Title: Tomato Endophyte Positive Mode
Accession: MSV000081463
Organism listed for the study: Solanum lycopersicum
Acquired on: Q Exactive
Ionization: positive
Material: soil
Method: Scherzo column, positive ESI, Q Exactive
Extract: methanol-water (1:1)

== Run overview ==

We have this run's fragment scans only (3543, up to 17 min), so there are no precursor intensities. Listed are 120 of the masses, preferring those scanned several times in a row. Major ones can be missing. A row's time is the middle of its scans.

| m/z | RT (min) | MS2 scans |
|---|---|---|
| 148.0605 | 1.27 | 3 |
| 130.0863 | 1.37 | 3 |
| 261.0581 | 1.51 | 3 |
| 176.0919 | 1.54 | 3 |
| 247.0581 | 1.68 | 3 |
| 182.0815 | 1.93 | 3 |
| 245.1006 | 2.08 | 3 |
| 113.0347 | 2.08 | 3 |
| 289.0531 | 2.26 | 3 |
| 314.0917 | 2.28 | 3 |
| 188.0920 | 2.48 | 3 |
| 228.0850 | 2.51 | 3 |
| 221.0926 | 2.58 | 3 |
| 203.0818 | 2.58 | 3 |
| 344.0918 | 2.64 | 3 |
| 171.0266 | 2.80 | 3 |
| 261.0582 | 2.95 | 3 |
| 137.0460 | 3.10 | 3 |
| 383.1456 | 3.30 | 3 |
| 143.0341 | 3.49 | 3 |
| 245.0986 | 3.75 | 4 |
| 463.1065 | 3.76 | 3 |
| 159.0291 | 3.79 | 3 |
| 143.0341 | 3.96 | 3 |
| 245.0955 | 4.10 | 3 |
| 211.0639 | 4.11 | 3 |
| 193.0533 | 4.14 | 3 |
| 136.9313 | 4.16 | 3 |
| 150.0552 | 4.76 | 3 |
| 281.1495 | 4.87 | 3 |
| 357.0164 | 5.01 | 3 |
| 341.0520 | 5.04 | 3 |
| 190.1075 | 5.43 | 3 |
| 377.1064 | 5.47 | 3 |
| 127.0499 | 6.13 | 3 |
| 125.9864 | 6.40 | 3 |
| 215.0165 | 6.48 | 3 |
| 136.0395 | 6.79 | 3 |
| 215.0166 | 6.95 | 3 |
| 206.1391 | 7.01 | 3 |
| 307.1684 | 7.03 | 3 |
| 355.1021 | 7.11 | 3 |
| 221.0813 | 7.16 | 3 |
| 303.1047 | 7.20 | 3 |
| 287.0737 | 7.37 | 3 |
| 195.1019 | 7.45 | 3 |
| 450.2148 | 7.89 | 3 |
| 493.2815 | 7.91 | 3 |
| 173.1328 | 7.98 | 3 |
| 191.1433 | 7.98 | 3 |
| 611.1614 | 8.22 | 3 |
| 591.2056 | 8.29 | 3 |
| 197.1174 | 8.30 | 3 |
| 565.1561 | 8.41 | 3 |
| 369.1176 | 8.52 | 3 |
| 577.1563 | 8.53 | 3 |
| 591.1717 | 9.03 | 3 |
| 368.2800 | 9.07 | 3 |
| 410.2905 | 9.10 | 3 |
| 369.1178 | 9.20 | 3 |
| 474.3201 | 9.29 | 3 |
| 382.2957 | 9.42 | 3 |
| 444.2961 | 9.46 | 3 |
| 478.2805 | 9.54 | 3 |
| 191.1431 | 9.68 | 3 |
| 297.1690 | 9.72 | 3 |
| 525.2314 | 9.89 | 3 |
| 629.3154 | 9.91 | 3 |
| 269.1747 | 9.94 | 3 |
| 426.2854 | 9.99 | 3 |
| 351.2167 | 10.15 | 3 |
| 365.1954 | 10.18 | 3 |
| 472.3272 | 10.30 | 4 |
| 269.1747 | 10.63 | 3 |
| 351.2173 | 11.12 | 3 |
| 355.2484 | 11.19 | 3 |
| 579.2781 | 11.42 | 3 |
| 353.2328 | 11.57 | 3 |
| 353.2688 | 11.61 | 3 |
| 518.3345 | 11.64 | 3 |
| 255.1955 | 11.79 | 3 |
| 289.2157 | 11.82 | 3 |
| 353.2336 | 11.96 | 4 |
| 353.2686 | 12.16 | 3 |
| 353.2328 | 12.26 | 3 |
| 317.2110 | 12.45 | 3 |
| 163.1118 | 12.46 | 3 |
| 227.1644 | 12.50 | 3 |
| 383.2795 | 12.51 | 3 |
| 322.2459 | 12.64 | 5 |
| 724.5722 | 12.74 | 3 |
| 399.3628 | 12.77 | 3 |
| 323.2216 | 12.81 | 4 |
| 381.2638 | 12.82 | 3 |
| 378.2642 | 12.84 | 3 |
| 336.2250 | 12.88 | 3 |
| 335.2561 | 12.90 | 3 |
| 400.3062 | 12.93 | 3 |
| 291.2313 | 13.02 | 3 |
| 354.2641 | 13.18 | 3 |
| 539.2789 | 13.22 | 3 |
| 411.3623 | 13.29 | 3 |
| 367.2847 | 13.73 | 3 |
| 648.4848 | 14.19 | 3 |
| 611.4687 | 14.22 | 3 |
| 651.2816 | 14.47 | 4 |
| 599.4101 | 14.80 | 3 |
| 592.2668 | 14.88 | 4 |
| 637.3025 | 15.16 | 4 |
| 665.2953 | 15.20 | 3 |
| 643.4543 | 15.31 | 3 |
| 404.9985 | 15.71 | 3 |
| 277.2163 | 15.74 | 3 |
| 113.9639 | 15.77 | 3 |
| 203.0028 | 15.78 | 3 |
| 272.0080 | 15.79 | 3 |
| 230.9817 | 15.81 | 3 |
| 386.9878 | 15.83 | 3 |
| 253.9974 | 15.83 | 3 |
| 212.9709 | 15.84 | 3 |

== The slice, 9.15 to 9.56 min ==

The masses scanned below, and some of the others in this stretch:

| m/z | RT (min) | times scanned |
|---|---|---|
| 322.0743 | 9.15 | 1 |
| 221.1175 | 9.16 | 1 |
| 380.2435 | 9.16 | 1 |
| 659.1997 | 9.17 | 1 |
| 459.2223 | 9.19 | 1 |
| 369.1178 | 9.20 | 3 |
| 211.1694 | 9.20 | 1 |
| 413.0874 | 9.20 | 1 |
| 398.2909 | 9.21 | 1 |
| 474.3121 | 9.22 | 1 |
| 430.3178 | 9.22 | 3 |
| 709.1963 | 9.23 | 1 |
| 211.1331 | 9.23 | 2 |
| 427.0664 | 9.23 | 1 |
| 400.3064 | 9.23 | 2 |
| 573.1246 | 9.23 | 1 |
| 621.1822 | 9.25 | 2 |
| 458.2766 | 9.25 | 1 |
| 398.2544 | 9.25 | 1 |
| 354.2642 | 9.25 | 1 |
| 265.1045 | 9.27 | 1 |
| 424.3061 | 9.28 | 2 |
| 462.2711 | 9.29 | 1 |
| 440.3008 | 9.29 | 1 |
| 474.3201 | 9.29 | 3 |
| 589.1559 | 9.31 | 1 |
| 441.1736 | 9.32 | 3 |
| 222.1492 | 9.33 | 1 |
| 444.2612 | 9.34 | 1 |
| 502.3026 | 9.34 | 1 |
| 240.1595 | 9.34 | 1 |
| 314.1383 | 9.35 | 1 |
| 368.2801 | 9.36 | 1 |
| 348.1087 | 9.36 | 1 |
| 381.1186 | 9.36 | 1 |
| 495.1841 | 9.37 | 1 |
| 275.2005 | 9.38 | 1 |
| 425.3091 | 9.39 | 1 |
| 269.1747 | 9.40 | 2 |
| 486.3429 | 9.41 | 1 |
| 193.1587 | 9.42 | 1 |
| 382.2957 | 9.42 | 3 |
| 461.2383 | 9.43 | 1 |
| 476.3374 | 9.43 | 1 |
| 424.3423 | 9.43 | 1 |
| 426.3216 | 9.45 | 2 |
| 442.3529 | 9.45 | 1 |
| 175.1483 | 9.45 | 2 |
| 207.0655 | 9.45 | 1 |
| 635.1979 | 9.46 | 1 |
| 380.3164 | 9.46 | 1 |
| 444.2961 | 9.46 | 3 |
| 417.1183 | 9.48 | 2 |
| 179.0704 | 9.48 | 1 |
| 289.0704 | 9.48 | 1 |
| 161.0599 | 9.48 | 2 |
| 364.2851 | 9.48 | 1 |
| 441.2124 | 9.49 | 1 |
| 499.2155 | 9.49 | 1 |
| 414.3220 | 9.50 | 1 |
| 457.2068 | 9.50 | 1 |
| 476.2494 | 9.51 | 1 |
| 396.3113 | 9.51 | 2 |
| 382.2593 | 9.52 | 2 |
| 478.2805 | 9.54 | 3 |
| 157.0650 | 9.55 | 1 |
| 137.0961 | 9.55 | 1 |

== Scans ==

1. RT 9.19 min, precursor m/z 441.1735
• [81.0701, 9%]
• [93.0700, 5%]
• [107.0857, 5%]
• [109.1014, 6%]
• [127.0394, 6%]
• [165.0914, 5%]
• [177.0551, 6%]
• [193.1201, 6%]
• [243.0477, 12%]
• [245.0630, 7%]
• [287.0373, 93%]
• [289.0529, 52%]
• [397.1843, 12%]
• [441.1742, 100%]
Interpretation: C19H30NaO10+; most likely C19H30O10 as [M+Na]+. No structure assigned.
Peak assignments: 81.0701: C6H9+ | 93.0700: C7H9+ | 107.0857: C8H11+ | 109.1014: C8H13+ | 127.0394: C6H7O3+ | 165.0914: C10H13O2+ | 177.0551: C10H9O3+ | 193.1201: C10H18NaO2+ | 243.0477: C8H12NaO7+ | 245.0630: C8H14NaO7+ | 287.0373: C9H12NaO9+ | 289.0529: C9H14NaO9+ | 397.1843: C18H30NaO8+ (loss of CO2) | 441.1742: precursor

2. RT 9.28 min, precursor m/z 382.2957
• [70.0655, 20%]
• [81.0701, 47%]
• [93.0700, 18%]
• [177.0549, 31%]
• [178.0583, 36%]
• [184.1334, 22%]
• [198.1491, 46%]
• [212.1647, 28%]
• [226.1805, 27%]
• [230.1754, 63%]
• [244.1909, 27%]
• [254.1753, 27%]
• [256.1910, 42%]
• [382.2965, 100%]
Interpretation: Ion formula C22H40NO4+; adduct and structure open.
Peak assignments: 70.0655: C4H8N+ | 81.0701: C6H9+ | 93.0700: C7H9+ | 177.0549: C10H9O3+ | 184.1334: C10H18NO2+ | 198.1491: C11H20NO2+ | 212.1647: C12H22NO2+ | 226.1805: C13H24NO2+ | 230.1754: C12H24NO3+ | 244.1909: C13H26NO3+ | 254.1753: C14H24NO3+ | 256.1910: C14H26NO3+ | 382.2965: precursor

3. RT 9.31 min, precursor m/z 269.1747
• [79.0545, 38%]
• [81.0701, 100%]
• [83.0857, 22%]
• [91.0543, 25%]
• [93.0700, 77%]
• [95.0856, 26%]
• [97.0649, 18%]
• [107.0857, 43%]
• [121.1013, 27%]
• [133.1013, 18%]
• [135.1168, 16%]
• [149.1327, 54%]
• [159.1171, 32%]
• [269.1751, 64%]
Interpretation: Ion formula C15H25O4+; adduct and structure open.
Peak assignments: 79.0545: C6H7+ | 81.0701: C6H9+ | 83.0857: C6H11+ | 91.0543: C7H7+ | 93.0700: C7H9+ | 95.0856: C7H11+ | 97.0649: C6H9O+ | 107.0857: C8H11+ | 121.1013: C9H13+ | 133.1013: C10H13+ | 135.1168: C10H15+ | 149.1327: C11H17+ | 159.1171: C12H15+ | 269.1751: precursor

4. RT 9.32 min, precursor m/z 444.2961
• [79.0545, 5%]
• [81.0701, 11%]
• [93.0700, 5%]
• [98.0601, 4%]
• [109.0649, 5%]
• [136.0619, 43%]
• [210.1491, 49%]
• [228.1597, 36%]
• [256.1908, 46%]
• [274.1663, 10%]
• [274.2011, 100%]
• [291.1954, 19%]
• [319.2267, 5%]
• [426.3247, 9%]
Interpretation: Best ion formula, uncertain: C23H42NO7+. This spectrum alone may not be enough to confirm it.
Peak assignments: 79.0545: C6H7+ | 81.0701: C6H9+ | 93.0700: C7H9+ | 109.0649: C7H9O+ | 210.1491: C12H20NO2+ | 228.1597: C12H22NO3+ | 256.1908: C14H26NO3+ | 274.1663: C13H24NO5+ | 274.2011: C14H28NO4+ | 319.2267: C20H31O3+

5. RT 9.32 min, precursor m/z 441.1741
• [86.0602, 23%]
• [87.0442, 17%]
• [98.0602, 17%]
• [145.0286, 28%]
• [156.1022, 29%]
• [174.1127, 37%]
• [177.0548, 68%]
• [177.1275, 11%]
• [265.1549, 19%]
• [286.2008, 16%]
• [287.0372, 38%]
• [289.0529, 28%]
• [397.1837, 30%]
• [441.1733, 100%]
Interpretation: C19H30NaO10+; most likely C19H30O10 as [M+Na]+. No structure assigned. This scan alone may not settle the call.
Peak assignments: 87.0442: C4H7O2+ | 145.0286: C9H5O2+ | 177.0548: C10H9O3+ | 177.1275: C12H17O+ | 287.0372: C9H12NaO9+ | 289.0529: C9H14NaO9+ | 397.1837: C18H30NaO8+ (loss of CO2) | 441.1733: precursor
Ranked candidates for C19H30O10 [M+Na]+: CC(C)C1=CC(OC2OC(COC(=O)CC(=O)O)C(O)C(O)C2O)C(C)(O)CC1 0.15 | C=CC(C)(O)CCC=C(C)COC1OC(COC(=O)CC(=O)O)C(O)C(O)C1O (in silico) 0.04 | none of these 0.81

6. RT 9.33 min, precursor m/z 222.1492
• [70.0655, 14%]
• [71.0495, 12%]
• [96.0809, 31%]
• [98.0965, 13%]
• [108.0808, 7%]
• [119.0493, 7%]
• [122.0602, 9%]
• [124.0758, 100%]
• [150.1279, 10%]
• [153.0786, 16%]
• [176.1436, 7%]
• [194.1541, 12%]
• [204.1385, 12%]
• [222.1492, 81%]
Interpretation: Ion formula C13H20NO2+; adduct and structure open.
Peak assignments: 70.0655: C4H8N+ | 71.0495: C4H7O+ | 96.0809: C6H10N+ | 98.0965: C6H12N+ | 108.0808: C7H10N+ | 119.0493: C8H7O+ | 122.0602: C7H8NO+ | 124.0758: C7H10NO+ (loss of C6H10O) | 150.1279: C10H16N+ (loss of C3H4O2) | 153.0786: C8H11NO2+• | 176.1436: C12H18N+ (loss of CH2O2) | 194.1541: C12H20NO+ (loss of CO) | 204.1385: C13H18NO+ (loss of H2O) | 222.1492: precursor

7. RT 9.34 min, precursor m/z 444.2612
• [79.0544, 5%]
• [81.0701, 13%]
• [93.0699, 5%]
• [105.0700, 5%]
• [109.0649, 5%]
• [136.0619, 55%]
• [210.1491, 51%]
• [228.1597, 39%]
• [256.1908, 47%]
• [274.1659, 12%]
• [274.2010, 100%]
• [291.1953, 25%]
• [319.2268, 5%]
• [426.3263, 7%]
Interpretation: Formula candidates: C23H34N5O4+, score 0.11. Fragments with one fitting formula: 136.0619 C5H6N5+, 93.0699 C7H9+, 81.0701 C6H9+.

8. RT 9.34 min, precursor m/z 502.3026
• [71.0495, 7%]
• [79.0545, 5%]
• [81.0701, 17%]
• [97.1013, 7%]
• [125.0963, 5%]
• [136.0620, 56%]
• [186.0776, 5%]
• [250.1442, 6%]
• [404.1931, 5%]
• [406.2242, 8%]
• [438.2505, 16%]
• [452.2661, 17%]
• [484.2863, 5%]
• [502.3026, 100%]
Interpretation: Best ion formula, uncertain: C26H40N5O5+.
Peak assignments: 71.0495: C4H7O+ | 79.0545: C6H7+ | 81.0701: C6H9+ | 97.1013: C7H13+ | 125.0963: C8H13O+ | 136.0620: C5H6N5+ | 186.0776: C9H8N5+ | 250.1442: C14H20NO3+ | 404.1931: C19H26N5O5+ (loss of C7H14) | 406.2242: C23H28N5O2+ | 438.2505: C24H32N5O3+ | 452.2661: C25H34N5O3+ | 502.3026: precursor

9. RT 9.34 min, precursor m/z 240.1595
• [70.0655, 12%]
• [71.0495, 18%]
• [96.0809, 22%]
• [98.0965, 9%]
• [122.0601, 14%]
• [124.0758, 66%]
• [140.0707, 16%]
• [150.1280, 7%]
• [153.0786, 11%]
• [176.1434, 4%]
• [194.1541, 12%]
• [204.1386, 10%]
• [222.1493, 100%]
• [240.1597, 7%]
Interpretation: C13H22NO3+; most likely C13H21NO3 as [M+H]+. No structure assigned.
Peak assignments: 70.0655: C4H8N+ | 71.0495: C4H7O+ | 96.0809: C6H10N+ | 98.0965: C6H12N+ | 122.0601: C7H8NO+ | 124.0758: C7H10NO+ | 140.0707: C7H10NO2+ | 150.1280: C10H16N+ (loss of C3H6O3) | 153.0786: C8H11NO2+• | 176.1434: C12H18N+ (loss of CH2O2 + H2O) | 194.1541: C12H20NO+ (loss of CH2O2) | 204.1386: C13H18NO+ (loss of 2 H2O) | 222.1493: C13H20NO2+ (loss of H2O) | 240.1597: precursor

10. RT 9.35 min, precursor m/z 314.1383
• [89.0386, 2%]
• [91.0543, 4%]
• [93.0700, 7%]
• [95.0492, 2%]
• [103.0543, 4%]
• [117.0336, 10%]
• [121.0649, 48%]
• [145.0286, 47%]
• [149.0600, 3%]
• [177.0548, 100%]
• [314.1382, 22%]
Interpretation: C18H19NO4, seen as [M+H]+. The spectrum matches feruloyltyramine, C(=CC(=O)NCCc1ccc(O)cc1)c1ccc(O)c(OC)c1 (MSI level 2). A positional isomer or stereoisomer could give the same spectrum.
Peak assignments: 91.0543: C7H7+ benzyl/tropylium | 93.0700: C7H9+ | 103.0543: C8H7+ | 117.0336: C8H5O+ | 121.0649: C8H9O+ from *CCc1ccc(O)cc1 | 145.0286: C9H5O2+ | 149.0600: C9H9O2+ from *C=Cc1ccc(O)c(OC)c1 | 177.0548: C10H9O3+ feruloyl acylium | 314.1382: precursor

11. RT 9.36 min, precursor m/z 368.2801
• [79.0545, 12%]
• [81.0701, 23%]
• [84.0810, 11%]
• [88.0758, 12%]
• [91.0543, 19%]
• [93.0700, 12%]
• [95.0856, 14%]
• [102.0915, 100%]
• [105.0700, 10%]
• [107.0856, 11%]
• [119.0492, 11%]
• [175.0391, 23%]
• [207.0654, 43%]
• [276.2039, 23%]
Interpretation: Best ion formula, uncertain: C21H38NO4+.
Peak assignments: 79.0545: C6H7+ | 81.0701: C6H9+ | 84.0810: C5H10N+ | 88.0758: C4H10NO+ | 91.0543: C7H7+ | 93.0700: C7H9+ | 95.0856: C7H11+ | 102.0915: C5H12NO+ | 105.0700: C8H9+ | 107.0856: C8H11+ | 119.0492: C8H7O+

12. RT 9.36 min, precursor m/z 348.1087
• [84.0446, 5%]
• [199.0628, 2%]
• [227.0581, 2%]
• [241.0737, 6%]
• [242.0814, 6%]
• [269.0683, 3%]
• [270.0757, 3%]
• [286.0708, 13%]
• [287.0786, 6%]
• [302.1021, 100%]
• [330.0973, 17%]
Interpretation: Formula only (level 4): C17H17NO7, [M+H]+.
Peak assignments: 84.0446: C4H6NO+ | 242.0814: C14H12NO3+ | 286.0708: C15H12NO5+ (loss of C2H6O2) | 302.1021: C16H16NO5+ (loss of CH2O2) | 330.0973: C17H16NO6+ (loss of H2O)

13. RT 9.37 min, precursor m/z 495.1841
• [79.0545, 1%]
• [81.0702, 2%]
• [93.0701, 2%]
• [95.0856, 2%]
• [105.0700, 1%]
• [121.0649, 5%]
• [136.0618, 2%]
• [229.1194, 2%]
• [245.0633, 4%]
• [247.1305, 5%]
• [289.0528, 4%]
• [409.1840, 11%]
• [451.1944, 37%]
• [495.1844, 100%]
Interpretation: C22H32NaO11+; most likely C22H32O11 as [M+Na]+. No structure assigned.
Peak assignments: 81.0702: C6H9+ | 93.0701: C7H9+ | 95.0856: C7H11+ | 121.0649: C8H9O+ | 229.1194: C13H18NaO2+ | 245.0633: C8H14NaO7+ | 247.1305: C13H20NaO3+ | 289.0528: C9H14NaO9+ | 409.1840: C19H30NaO8+ (loss of C3H2O3) | 451.1944: C21H32NaO9+ (loss of CO2) | 495.1844: precursor

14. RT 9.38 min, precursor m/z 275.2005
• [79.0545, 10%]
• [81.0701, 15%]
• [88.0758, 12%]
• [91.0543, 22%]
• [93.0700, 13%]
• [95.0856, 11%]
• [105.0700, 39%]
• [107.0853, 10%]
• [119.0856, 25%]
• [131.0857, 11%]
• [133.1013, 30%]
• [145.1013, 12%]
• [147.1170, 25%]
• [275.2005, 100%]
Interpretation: Fragments with one fitting formula: 147.1170 C11H15+, 145.1013 C11H13+, 133.1013 C10H13+, 131.0857 C10H11+, 119.0856 C9H11+, 107.0853 C8H11+, 105.0700 C8H9+, 95.0856 C7H11+, 93.0700 C7H9+, 91.0543 C7H7+, 81.0701 C6H9+, 79.0545 C6H7+.

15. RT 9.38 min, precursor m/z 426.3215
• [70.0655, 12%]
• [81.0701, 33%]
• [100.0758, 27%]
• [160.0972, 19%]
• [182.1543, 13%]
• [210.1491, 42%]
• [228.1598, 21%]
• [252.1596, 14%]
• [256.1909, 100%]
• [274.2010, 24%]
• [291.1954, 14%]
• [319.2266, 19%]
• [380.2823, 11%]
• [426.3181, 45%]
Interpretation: Best ion formula, uncertain: C24H44NO5+.
Peak assignments: 70.0655: C4H8N+ | 81.0701: C6H9+ | 100.0758: C5H10NO+ | 160.0972: C7H14NO3+ | 182.1543: C11H20NO+ | 210.1491: C12H20NO2+ | 228.1598: C12H22NO3+ | 252.1596: C14H22NO3+ | 256.1909: C14H26NO3+ | 274.2010: C14H28NO4+ | 426.3181: precursor

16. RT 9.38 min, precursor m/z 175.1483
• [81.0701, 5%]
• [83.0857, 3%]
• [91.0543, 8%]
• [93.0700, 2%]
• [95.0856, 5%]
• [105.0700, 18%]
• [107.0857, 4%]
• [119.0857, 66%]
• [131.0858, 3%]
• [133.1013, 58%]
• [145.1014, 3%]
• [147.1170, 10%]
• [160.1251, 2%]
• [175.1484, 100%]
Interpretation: Ion formula C13H19+; adduct and structure open.
Peak assignments: 81.0701: C6H9+ (loss of C7H10) | 83.0857: C6H11+ (loss of C7H8) | 91.0543: C7H7+ (loss of C6H12) | 95.0856: C7H11+ (loss of C6H8) | 105.0700: C8H9+ (loss of C5H10) | 107.0857: C8H11+ (loss of C5H8) | 119.0857: C9H11+ (loss of C4H8) | 133.1013: C10H13+ (loss of C3H6) | 145.1014: C11H13+ (loss of C2H6) | 147.1170: C11H15+ (loss of C2H4) | 175.1484: precursor
Ranked candidates for C13H20O [M+H-H2O]+: 2,5,5-trimethyl-1,3,6,7-tetrahydronaphthalen-2-ol, CC1(O)CC=C2C(=CCCC2(C)C)C1 0.12 | CC1=CC2=CC(O)CC(C)(C)C2CC1 (in silico) 0.03 | none of these 0.85

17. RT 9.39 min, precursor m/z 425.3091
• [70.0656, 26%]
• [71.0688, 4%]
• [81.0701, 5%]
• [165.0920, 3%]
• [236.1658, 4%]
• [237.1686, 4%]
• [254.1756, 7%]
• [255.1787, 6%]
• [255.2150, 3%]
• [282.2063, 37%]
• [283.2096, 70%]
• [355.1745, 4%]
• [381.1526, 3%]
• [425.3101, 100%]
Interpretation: Best ion formula, uncertain: C24H42NO5+. What was isolated is the M+1 isotope of that ion.

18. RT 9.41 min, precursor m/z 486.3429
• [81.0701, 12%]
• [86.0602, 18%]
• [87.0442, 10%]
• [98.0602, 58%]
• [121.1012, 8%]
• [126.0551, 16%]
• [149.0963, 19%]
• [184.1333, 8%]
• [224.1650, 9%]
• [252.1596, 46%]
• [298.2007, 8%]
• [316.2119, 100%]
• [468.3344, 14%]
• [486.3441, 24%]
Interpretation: Ion formula C26H48NO7+; adduct and structure open.
Peak assignments: 81.0701: C6H9+ | 86.0602: C4H8NO+ | 87.0442: C4H7O2+ | 98.0602: C5H8NO+ | 121.1012: C9H13+ | 126.0551: C6H8NO2+ | 149.0963: C10H13O+ | 184.1333: C10H18NO2+ | 224.1650: C13H22NO2+ | 252.1596: C14H22NO3+ | 298.2007: C16H28NO4+ | 316.2119: C16H30NO5+ | 468.3344: C26H46NO6+ (loss of H2O) | 486.3441: precursor

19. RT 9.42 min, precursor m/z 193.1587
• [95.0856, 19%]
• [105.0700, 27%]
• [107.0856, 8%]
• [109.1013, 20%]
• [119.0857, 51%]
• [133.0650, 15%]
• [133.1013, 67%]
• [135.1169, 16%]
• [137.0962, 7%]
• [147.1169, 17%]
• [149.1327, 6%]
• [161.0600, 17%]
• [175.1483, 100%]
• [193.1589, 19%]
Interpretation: Ion formula C13H21O+; adduct and structure open.
Peak assignments: 95.0856: C7H11+ (loss of C6H10O) | 105.0700: C8H9+ (loss of C5H12O) | 107.0856: C8H11+ (loss of C5H10O) | 109.1013: C8H13+ (loss of C5H8O) | 119.0857: C9H11+ (loss of C4H10O) | 133.1013: C10H13+ (loss of C3H8O) | 135.1169: C10H15+ (loss of C3H6O) | 137.0962: C9H13O+ (loss of C4H8) | 147.1169: C11H15+ (loss of C2H6O) | 149.1327: C11H17+ (loss of C2H4O) | 175.1483: C13H19+ (loss of H2O) | 193.1589: precursor

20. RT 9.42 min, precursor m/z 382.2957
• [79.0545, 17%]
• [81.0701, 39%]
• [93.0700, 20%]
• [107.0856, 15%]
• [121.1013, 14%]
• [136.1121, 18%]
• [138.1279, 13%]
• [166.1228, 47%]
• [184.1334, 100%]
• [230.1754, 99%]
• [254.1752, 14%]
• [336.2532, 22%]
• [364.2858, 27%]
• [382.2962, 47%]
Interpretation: Ion formula C22H40NO4+; adduct and structure open.
Peak assignments: 79.0545: C6H7+ | 81.0701: C6H9+ | 93.0700: C7H9+ | 107.0856: C8H11+ | 121.1013: C9H13+ | 136.1121: C9H14N+ | 138.1279: C9H16N+ | 166.1228: C10H16NO+ | 184.1334: C10H18NO2+ | 230.1754: C12H24NO3+ | 254.1752: C14H24NO3+ | 336.2532: C20H34NO3+ (loss of C2H6O) | 364.2858: C22H38NO3+ (loss of H2O) | 382.2962: precursor

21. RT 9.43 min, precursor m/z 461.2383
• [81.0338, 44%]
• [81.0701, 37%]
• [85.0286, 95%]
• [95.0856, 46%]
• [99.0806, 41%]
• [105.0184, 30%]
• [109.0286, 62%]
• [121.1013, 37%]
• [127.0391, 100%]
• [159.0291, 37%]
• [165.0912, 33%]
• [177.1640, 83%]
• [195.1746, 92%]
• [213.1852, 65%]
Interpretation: C22H37O10+; most likely C22H36O10 as [M+H]+. No structure assigned.
Peak assignments: 81.0338: C5H5O+ | 81.0701: C6H9+ | 85.0286: C4H5O2+ | 95.0856: C7H11+ | 99.0806: C6H11O+ | 105.0184: C3H5O4+ | 109.0286: C6H5O2+ | 121.1013: C9H13+ | 127.0391: C6H7O3+ | 159.0291: C6H7O5+ | 165.0912: C10H13O2+ | 177.1640: C13H21+ | 195.1746: C13H23O+ | 213.1852: C13H25O2+

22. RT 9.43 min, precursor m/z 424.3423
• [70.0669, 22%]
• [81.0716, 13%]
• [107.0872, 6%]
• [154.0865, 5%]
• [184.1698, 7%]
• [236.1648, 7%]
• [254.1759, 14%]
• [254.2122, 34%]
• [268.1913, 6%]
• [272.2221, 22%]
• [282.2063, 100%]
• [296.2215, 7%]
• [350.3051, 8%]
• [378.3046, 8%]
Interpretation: Ion formula C25H46NO4+; adduct and structure open.
Peak assignments: 154.0865: C8H12NO2+ | 184.1698: C11H22NO+ | 236.1648: C14H22NO2+ | 254.1759: C14H24NO3+ | 254.2122: C15H28NO2+ | 268.1913: C15H26NO3+ | 272.2221: C15H30NO3+ | 282.2063: C16H28NO3+ | 296.2215: C17H30NO3+ | 350.3051: C22H40NO2+ (loss of C3H6O2)

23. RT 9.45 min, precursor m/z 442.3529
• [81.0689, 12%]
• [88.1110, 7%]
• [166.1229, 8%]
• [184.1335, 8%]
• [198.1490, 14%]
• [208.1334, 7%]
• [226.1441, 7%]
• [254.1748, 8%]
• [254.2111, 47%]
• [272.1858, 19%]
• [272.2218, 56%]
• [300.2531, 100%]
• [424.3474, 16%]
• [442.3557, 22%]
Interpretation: Best ion formula, uncertain: C25H48NO5+.
Peak assignments: 166.1229: C10H16NO+ | 184.1335: C10H18NO2+ | 198.1490: C11H20NO2+ | 208.1334: C12H18NO2+ | 226.1441: C12H20NO3+ | 254.1748: C14H24NO3+ | 254.2111: C15H28NO2+ | 272.1858: C14H26NO4+ | 272.2218: C15H30NO3+ | 300.2531: C17H34NO3+ | 442.3557: precursor

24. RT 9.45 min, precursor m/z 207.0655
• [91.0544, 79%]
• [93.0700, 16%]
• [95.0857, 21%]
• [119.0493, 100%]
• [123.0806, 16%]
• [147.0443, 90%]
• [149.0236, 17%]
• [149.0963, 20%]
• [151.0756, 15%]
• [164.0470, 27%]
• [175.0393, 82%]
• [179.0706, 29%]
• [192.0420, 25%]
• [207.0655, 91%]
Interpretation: Ion formula C11H11O4+; adduct and structure open. Class: Cinnamic acids and derivatives.
Peak assignments: 91.0544: C7H7+ | 93.0700: C7H9+ | 119.0493: C8H7O+ (loss of C3H4O3) | 123.0806: C8H11O+ (loss of C3O3) | 147.0443: C9H7O2+ (loss of C2H4O2) | 149.0236: C8H5O3+ (loss of C3H6O) | 151.0756: C9H11O2+ (loss of C2O2) | 164.0470: C9H8O3+• | 175.0393: C10H7O3+ (loss of CH4O) | 179.0706: C10H11O3+ (loss of CO) | 192.0420: C10H8O4+• | 207.0655: precursor

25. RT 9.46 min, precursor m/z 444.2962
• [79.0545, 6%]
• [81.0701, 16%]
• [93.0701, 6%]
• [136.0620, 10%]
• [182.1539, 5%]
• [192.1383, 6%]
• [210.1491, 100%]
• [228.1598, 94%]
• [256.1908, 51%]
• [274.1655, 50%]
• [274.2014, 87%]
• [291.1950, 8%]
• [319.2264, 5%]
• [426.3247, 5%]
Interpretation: C23H42NO7+; most likely C23H41NO7 as [M+H]+. No structure assigned. This scan alone may not settle the call.
Peak assignments: 79.0545: C6H7+ | 81.0701: C6H9+ | 93.0701: C7H9+ | 182.1539: C11H20NO+ | 192.1383: C12H18NO+ | 210.1491: C12H20NO2+ | 228.1598: C12H22NO3+ | 256.1908: C14H26NO3+ | 274.1655: C13H24NO5+ | 274.2014: C14H28NO4+ | 319.2264: C20H31O3+

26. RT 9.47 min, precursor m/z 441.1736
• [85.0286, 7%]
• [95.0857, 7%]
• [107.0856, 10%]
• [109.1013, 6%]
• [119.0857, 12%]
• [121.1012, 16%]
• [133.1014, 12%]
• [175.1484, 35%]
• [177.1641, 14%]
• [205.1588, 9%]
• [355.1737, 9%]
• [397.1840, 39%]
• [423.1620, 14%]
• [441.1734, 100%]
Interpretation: C19H30NaO10+; most likely C19H30O10 as [M+Na]+. No structure assigned. This scan alone may not settle the call.
Peak assignments: 85.0286: C4H5O2+ | 95.0857: C7H11+ | 107.0856: C8H11+ | 109.1013: C8H13+ | 119.0857: C9H11+ | 121.1012: C9H13+ | 133.1014: C10H13+ | 175.1484: C13H19+ | 177.1641: C13H21+ | 205.1588: C14H21O+ | 355.1737: C16H28NaO7+ (loss of C3H2O3) | 397.1840: C18H30NaO8+ (loss of CO2) | 423.1620: C19H28NaO9+ (loss of H2O) | 441.1734: precursor
Ranked candidates for C19H30O10 [M+Na]+: CC(C)C1=CC(OC2OC(COC(=O)CC(=O)O)C(O)C(O)C2O)C(C)(O)CC1 0.11 | none of these 0.89

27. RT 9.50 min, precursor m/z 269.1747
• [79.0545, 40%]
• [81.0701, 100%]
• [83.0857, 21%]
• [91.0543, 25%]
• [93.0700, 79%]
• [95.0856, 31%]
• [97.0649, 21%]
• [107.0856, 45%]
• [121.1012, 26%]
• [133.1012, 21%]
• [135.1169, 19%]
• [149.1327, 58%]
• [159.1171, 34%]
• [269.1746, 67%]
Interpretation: Ion formula C15H25O4+; adduct and structure open.
Peak assignments: 79.0545: C6H7+ | 81.0701: C6H9+ | 83.0857: C6H11+ | 91.0543: C7H7+ | 93.0700: C7H9+ | 95.0856: C7H11+ | 97.0649: C6H9O+ | 107.0856: C8H11+ | 121.1012: C9H13+ | 133.1012: C10H13+ | 135.1169: C10H15+ | 149.1327: C11H17+ | 159.1171: C12H15+ | 269.1746: precursor

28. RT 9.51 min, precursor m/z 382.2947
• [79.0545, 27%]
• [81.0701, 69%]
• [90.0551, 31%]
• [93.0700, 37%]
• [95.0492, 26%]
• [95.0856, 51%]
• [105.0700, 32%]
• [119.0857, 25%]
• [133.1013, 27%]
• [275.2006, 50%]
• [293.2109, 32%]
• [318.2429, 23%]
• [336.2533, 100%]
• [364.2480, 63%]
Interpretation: Ion formula C22H40NO4+; adduct and structure open. This scan alone may not settle the call.
Peak assignments: 79.0545: C6H7+ | 81.0701: C6H9+ | 90.0551: C3H8NO2+ | 93.0700: C7H9+ | 95.0492: C6H7O+ | 95.0856: C7H11+ | 105.0700: C8H9+ | 119.0857: C9H11+ | 133.1013: C10H13+ | 293.2109: C18H29O3+ (loss of C4H11NO) | 318.2429: C20H32NO2+ | 336.2533: C20H34NO3+ (loss of C2H6O)

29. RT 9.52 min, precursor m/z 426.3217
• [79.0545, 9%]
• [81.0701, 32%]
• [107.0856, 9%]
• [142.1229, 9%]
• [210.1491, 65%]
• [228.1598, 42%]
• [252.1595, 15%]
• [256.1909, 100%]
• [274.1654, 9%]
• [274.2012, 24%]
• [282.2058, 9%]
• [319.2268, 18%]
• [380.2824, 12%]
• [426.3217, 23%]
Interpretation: Best ion formula, uncertain: C24H44NO5+.
Peak assignments: 79.0545: C6H7+ | 81.0701: C6H9+ | 107.0856: C8H11+ | 142.1229: C8H16NO+ | 210.1491: C12H20NO2+ | 228.1598: C12H22NO3+ | 252.1595: C14H22NO3+ | 256.1909: C14H26NO3+ | 274.1654: C13H24NO5+ | 274.2012: C14H28NO4+ | 282.2058: C16H28NO3+ | 426.3217: precursor

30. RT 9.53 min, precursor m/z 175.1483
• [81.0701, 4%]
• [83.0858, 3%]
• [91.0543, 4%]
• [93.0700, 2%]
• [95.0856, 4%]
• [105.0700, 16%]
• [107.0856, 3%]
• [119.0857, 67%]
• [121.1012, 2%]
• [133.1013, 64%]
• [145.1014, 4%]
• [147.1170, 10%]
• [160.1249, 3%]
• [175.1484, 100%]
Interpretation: Ion formula C13H19+; adduct and structure open.
Peak assignments: 81.0701: C6H9+ (loss of C7H10) | 83.0858: C6H11+ (loss of C7H8) | 91.0543: C7H7+ (loss of C6H12) | 95.0856: C7H11+ (loss of C6H8) | 105.0700: C8H9+ (loss of C5H10) | 107.0856: C8H11+ (loss of C5H8) | 119.0857: C9H11+ (loss of C4H8) | 133.1013: C10H13+ (loss of C3H6) | 145.1014: C11H13+ (loss of C2H6) | 147.1170: C11H15+ (loss of C2H4) | 175.1484: precursor

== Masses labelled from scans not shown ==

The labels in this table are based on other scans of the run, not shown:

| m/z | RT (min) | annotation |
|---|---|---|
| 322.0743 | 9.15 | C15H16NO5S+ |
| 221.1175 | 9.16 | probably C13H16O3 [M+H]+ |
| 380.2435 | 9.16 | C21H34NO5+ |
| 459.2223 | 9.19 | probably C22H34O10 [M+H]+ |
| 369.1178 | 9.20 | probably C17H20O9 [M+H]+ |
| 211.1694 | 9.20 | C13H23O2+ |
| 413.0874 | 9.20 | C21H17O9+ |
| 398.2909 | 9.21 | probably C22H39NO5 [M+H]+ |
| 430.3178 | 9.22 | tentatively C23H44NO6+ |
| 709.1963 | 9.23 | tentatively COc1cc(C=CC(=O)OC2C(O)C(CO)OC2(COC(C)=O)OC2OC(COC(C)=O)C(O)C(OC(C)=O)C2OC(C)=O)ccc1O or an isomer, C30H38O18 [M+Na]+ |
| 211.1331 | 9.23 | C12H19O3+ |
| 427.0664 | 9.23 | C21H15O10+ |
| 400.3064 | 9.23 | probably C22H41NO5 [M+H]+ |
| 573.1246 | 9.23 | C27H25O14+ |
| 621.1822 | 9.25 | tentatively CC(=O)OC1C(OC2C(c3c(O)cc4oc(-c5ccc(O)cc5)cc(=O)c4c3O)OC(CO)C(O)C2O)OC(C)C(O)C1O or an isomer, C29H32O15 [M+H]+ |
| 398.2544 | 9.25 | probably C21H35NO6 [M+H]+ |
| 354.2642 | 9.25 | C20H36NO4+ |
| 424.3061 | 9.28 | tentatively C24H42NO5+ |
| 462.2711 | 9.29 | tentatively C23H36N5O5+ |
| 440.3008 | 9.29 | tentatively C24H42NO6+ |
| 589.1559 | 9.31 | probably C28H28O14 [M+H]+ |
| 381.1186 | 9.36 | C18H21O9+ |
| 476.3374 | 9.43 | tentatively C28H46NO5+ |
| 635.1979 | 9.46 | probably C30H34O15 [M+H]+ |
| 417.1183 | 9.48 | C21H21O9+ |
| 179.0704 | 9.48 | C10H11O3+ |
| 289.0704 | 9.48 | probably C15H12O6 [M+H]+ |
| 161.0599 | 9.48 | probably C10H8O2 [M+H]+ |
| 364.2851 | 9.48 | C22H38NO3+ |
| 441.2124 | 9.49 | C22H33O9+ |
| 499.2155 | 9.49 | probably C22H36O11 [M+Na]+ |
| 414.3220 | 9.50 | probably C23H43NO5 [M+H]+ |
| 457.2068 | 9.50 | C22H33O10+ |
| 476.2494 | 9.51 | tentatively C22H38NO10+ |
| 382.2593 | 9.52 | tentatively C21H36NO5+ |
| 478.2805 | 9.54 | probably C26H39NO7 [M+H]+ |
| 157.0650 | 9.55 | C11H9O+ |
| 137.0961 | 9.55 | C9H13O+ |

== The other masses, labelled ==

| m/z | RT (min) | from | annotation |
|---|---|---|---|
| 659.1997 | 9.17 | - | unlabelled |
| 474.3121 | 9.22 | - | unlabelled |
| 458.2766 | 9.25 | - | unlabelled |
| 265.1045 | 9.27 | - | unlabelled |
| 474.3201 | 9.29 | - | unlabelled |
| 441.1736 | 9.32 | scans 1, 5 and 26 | probably C19H30O10 [M+Na]+ |
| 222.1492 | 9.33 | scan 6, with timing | probably [M+H-H2O]+ of the molecule that gives 240.1595 (C13H21NO3) |
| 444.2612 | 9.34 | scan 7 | unlabelled |
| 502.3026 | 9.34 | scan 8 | tentatively C26H40N5O5+ |
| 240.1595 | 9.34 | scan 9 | probably C13H21NO3 [M+H]+ |
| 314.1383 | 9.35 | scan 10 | putatively feruloyltyramine, C18H19NO4 [M+H]+ |
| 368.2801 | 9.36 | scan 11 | tentatively C21H38NO4+ |
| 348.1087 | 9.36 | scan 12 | probably C17H17NO7 [M+H]+ |
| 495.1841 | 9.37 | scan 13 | probably C22H32O11 [M+Na]+ |
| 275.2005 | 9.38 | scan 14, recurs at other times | unlabelled (perhaps background, or a peak's tail) |
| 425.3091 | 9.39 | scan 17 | perhaps an isotope peak of C24H42NO5+ |
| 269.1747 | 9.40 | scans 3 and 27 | C15H25O4+ |
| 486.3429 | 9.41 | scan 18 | C26H48NO7+ |
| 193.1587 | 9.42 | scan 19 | C13H21O+ |
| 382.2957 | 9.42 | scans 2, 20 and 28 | C22H40NO4+ |
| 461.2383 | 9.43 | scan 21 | probably C22H36O10 [M+H]+ |
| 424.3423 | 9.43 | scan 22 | C25H46NO4+ |
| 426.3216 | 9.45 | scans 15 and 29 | tentatively C24H44NO5+ |
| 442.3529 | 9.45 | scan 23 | tentatively C25H48NO5+ |
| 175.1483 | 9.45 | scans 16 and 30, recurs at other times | C13H19+ (perhaps background, or a peak's tail) |
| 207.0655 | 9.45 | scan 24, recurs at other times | C11H11O4+ (perhaps background, or a peak's tail) |
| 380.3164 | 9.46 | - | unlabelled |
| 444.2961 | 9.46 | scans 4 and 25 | probably C23H41NO7 [M+H]+ |
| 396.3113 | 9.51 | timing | probably [M+H-H2O]+ of the molecule that gives 414.3220 (C23H43NO5) |

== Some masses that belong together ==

- At 9.34 min, 2 masses probably come from one molecule, C13H21NO3: 240.1595 [M+H]+ and 222.1492 [M+H-H2O]+.
- At 9.50 min, 2 masses probably come from one molecule, C23H43NO5: 414.3220 [M+H]+ and 396.3113 [M+H-H2O]+.